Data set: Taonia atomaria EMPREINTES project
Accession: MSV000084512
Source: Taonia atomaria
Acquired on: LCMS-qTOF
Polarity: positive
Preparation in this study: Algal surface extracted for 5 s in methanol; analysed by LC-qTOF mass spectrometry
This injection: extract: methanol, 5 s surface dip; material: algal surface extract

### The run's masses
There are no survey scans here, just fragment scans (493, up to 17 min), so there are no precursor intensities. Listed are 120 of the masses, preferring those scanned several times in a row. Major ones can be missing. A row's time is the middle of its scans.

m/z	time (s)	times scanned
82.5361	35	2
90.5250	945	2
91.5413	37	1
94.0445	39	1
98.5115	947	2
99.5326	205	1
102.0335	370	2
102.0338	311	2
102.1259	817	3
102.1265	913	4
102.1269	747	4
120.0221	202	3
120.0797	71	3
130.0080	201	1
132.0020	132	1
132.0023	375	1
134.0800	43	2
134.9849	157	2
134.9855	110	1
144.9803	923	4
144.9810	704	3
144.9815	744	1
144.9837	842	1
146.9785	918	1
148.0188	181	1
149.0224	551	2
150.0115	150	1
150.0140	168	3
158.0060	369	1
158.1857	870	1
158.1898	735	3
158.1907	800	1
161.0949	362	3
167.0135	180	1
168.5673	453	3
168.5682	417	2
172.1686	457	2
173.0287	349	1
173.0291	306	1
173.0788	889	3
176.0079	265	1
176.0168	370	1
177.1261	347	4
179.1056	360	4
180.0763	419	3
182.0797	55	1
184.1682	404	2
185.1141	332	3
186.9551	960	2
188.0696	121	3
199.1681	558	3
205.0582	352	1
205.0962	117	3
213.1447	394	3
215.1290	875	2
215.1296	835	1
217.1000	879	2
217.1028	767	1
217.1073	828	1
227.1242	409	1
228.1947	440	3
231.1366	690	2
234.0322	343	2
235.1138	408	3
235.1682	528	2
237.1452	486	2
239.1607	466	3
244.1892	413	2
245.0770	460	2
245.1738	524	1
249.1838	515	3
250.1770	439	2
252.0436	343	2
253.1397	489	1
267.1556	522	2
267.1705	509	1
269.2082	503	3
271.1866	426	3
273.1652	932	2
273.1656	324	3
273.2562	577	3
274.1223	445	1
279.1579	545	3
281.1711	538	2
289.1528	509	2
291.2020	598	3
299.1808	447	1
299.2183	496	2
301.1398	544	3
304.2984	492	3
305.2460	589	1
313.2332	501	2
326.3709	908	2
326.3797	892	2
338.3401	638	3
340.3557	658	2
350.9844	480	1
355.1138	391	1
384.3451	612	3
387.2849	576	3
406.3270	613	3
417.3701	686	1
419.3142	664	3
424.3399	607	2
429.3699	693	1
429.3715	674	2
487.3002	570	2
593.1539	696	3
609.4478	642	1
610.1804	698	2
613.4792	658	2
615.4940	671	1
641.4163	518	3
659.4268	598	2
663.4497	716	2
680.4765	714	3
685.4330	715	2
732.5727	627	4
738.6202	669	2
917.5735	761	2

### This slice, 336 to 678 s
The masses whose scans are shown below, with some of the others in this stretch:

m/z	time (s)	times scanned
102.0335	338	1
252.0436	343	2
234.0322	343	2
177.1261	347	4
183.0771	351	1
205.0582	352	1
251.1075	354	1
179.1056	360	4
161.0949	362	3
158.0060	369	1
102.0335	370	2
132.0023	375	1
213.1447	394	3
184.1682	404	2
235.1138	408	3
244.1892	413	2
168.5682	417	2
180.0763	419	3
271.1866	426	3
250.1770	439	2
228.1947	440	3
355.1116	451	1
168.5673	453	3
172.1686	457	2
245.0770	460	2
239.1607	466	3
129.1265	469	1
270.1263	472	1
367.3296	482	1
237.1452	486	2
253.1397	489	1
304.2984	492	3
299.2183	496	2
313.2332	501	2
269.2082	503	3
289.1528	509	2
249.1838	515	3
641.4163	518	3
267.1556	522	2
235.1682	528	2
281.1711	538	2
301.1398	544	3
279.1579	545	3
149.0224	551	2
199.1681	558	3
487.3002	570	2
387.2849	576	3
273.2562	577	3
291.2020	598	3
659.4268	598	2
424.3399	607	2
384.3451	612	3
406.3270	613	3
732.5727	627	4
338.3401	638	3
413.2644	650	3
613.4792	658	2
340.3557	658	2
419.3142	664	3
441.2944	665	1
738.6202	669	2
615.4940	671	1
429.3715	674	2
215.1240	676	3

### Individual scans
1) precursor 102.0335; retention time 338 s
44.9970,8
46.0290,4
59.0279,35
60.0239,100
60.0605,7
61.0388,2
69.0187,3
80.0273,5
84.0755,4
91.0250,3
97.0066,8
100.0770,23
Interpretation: Neutral losses: C2H2O to 60.0239, HNCO to 59.0279. No confident formula. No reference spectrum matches.

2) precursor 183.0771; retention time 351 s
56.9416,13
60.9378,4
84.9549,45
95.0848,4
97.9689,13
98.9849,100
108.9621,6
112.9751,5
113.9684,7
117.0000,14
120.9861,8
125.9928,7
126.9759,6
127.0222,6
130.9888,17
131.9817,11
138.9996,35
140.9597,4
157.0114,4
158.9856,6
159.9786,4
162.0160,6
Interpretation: Tentative composition C6H16O4P+. The call may need more than this one scan. Some main peaks are unassigned, so the spectrum may be mixed.

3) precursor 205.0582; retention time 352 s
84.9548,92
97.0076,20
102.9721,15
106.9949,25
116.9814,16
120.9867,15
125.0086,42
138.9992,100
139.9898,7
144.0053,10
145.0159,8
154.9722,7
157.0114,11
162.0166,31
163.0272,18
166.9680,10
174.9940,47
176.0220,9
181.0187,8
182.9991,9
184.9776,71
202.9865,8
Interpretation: Tentative composition C6H15NaO4P+. This ion alone may not settle the call. Some main peaks are unassigned, so the spectrum may be mixed.

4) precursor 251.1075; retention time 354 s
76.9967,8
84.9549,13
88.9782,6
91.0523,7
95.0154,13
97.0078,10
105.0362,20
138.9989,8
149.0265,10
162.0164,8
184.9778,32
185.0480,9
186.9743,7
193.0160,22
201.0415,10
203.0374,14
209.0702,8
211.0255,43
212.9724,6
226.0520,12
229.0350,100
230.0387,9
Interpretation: Reads as calcium adduct ion (CaC8H23N2O2S+).

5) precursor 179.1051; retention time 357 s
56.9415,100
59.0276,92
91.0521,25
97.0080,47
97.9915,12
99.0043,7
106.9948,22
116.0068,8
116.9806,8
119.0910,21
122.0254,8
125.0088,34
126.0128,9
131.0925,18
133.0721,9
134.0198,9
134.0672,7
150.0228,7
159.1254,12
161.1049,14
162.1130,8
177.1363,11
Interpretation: Composition C11H15O2+; not identified further. This scan alone may not settle the call. Some main peaks are unassigned, so the spectrum may be mixed.

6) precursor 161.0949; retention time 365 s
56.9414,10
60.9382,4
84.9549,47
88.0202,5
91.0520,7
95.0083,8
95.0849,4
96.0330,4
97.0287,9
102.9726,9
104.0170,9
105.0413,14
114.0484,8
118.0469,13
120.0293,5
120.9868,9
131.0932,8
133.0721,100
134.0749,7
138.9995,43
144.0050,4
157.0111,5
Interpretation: Tentative composition C11H13O+. This scan alone may not settle the call. Some main peaks are unassigned, so the spectrum may be mixed.

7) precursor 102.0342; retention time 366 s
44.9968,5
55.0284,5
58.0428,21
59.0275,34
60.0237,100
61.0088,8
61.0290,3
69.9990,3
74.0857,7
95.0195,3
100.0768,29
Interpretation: Neutral losses: C2H2O to 60.0237. No confident formula. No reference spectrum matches.

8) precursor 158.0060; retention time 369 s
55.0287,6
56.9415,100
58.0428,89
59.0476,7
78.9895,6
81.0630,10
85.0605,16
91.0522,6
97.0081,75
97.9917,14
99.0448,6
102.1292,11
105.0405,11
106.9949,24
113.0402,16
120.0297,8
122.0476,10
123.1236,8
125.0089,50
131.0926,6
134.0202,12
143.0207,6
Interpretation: No confident formula. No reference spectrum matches.

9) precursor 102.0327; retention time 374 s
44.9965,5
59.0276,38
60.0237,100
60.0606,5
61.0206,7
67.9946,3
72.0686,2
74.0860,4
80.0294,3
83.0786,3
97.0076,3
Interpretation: Neutral losses: C2H2O to 60.0237, HNCO to 59.0276. No confident formula. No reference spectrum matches.

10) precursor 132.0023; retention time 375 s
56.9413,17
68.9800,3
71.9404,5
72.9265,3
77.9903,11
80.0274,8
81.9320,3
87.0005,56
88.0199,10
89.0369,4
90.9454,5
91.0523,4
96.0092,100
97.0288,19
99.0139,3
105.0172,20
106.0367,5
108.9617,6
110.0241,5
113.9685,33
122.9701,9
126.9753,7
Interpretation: No confident formula. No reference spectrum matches.

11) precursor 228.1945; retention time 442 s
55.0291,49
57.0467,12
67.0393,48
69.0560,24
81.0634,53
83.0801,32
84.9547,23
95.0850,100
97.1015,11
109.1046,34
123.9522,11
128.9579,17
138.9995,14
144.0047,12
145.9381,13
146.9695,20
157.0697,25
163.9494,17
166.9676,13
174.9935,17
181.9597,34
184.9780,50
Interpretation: Composition C13H26NO2+; not identified further. Some main peaks are unassigned, so the spectrum may be mixed.

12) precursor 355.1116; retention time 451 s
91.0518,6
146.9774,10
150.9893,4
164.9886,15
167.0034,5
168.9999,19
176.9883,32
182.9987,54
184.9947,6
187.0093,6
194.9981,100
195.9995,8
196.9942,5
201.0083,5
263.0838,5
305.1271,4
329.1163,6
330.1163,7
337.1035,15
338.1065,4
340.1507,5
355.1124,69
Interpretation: Tentative composition C18H20NaO6+. This scan alone may not settle the call. Some main peaks are unassigned, so the spectrum may be mixed.

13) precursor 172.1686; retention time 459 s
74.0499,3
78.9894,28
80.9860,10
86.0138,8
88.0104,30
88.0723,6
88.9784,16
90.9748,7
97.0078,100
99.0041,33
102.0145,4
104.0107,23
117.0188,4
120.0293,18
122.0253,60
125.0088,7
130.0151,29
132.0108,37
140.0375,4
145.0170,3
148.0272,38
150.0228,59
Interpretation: Tentative composition C10H22NO+. Some main peaks are unassigned, so the spectrum may be mixed.

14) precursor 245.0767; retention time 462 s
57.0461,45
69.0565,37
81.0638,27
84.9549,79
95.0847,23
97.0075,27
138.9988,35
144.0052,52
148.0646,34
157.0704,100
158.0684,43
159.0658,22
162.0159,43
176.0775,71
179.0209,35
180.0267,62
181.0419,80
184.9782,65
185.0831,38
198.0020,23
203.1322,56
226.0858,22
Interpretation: Tentative composition C12H14NaO4+. This scan alone may not settle the call. Some main peaks are unassigned, so the spectrum may be mixed.

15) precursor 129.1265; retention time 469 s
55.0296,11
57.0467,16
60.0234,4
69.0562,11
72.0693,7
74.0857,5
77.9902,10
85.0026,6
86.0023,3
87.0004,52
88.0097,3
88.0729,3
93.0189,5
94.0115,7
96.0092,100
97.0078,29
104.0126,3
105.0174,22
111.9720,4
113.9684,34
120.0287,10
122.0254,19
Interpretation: Tentative composition C8H17O+. This ion alone may not settle the call. Some main peaks are unassigned, so the spectrum may be mixed.

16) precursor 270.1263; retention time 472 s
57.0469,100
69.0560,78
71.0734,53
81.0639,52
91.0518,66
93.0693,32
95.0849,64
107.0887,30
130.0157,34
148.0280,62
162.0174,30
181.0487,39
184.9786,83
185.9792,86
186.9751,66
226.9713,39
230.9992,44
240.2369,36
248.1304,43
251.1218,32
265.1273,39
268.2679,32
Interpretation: No confident formula. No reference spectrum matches.

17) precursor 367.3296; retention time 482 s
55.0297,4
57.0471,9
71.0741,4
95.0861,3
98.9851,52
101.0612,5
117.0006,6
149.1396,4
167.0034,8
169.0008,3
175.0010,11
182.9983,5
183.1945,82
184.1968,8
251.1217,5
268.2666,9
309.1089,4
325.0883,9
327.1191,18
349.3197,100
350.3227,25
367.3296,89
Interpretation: Tentative composition C22H43N2O2+.

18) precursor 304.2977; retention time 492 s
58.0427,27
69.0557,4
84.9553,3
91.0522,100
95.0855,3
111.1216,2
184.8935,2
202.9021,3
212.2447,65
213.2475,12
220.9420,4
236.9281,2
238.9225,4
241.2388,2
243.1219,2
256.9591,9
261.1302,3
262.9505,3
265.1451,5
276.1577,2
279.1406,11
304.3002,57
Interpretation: Composition C21H38N+; not identified further. This scan alone may not settle the call. Some main peaks are unassigned, so the spectrum may be mixed.

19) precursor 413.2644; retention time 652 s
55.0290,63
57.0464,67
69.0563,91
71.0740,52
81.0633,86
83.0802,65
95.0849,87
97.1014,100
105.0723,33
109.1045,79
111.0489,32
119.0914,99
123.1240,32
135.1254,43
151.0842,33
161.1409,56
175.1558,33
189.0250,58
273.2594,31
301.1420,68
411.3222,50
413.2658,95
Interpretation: Composition C24H38NaO4+; not identified further. This scan alone may not settle the call.

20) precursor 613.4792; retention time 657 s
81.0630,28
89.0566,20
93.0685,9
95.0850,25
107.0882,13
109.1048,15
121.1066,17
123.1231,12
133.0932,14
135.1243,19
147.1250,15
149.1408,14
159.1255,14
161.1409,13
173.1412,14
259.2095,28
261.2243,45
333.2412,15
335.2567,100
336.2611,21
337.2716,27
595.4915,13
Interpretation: Ion C39H65O5+, likely [M+H]+ of C39H64O5; structure open. Some main peaks are unassigned, so the spectrum may be mixed.

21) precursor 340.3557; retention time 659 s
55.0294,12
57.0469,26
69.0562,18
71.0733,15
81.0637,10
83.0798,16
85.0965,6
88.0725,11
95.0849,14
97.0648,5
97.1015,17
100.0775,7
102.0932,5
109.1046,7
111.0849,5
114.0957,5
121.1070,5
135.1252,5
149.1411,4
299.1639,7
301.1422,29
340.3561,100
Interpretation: Tentative composition C22H46NO+.

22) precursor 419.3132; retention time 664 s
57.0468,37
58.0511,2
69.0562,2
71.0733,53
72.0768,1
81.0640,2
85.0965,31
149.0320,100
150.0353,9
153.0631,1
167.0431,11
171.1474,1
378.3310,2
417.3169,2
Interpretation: Composition C26H43O4+; not identified further. This scan alone may not settle the call. Some main peaks are unassigned, so the spectrum may be mixed.

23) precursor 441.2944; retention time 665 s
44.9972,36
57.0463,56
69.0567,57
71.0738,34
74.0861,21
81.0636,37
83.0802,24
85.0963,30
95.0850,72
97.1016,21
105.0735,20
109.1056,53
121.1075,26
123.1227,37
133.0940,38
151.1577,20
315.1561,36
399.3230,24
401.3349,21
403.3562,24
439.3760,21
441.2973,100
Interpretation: Composition C26H42NaO4+; not identified further. This ion alone may not settle the call. Some main peaks are unassigned, so the spectrum may be mixed.

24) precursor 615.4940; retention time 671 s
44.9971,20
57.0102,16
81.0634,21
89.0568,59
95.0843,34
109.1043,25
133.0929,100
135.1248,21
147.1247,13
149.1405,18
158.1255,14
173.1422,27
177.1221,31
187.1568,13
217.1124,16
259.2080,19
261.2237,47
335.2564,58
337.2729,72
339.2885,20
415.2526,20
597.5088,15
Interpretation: Tentative composition C39H67O5+. Some main peaks are unassigned, so the spectrum may be mixed.

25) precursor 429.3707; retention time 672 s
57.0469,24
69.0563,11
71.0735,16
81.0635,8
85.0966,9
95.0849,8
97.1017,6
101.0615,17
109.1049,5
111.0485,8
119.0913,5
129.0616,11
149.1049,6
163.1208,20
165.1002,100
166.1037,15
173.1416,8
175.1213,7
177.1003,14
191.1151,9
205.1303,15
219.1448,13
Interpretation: Tentative composition C29H49O2+. This scan alone may not settle the call. Some main peaks are unassigned, so the spectrum may be mixed.

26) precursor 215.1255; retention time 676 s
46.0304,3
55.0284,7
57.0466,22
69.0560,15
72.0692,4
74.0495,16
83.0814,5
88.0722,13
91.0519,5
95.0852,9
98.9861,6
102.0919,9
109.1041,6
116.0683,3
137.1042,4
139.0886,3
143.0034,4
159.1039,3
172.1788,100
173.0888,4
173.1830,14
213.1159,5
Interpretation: Small ions: 95.0852 C7H11+, 55.0284 C2H3N2+. No confident formula. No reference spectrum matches.

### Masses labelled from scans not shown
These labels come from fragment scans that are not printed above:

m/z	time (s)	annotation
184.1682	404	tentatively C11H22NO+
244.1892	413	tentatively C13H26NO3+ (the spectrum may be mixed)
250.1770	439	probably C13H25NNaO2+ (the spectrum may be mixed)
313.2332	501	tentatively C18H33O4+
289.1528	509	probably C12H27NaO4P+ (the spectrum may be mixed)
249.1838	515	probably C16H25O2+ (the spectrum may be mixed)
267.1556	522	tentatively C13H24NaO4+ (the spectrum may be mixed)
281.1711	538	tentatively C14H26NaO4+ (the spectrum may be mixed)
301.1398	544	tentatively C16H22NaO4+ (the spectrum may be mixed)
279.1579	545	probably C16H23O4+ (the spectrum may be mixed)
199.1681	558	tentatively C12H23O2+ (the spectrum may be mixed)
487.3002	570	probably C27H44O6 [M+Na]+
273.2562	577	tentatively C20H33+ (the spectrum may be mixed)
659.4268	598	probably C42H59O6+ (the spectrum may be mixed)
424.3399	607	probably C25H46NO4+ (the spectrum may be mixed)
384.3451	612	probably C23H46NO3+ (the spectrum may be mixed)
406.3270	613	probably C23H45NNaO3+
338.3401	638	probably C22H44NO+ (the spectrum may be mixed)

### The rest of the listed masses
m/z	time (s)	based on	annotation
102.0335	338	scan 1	not assigned
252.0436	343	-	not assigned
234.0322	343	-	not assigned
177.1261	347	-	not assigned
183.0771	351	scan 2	tentatively C6H16O4P+ (the spectrum may be mixed)
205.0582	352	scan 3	tentatively C6H15NaO4P+ (the spectrum may be mixed)
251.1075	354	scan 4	probably a calcium adduct ion
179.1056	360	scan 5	probably C11H15O2+ (the spectrum may be mixed)
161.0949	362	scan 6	tentatively C11H13O+ (the spectrum may be mixed)
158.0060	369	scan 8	not assigned
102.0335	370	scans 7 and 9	not assigned
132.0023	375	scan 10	not assigned
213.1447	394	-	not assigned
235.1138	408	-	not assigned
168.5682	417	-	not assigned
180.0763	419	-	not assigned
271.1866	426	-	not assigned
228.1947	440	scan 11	probably C13H26NO2+ (the spectrum may be mixed)
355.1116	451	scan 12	tentatively C18H20NaO6+ (the spectrum may be mixed)
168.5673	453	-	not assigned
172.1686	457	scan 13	tentatively C10H22NO+ (the spectrum may be mixed)
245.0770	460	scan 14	tentatively C12H14NaO4+ (the spectrum may be mixed)
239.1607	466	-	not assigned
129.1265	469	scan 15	tentatively C8H17O+ (the spectrum may be mixed)
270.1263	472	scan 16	not assigned
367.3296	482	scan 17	tentatively C22H43N2O2+
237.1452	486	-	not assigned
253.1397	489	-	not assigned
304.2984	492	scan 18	probably C21H38N+ (the spectrum may be mixed)
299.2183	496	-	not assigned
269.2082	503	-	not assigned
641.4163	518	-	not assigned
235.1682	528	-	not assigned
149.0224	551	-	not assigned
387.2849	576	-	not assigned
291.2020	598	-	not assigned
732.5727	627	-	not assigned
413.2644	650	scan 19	probably C24H38NaO4+
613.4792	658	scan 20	probably C39H64O5 [M+H]+ (the spectrum may be mixed)
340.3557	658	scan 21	tentatively C22H46NO+
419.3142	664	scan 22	probably C26H43O4+ (the spectrum may be mixed)
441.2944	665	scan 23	probably C26H42NaO4+ (the spectrum may be mixed)
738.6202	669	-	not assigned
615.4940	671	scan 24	tentatively C39H67O5+ (the spectrum may be mixed)
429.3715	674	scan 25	tentatively C29H49O2+ (the spectrum may be mixed)
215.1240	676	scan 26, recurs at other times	not assigned (perhaps background, or a peak's tail)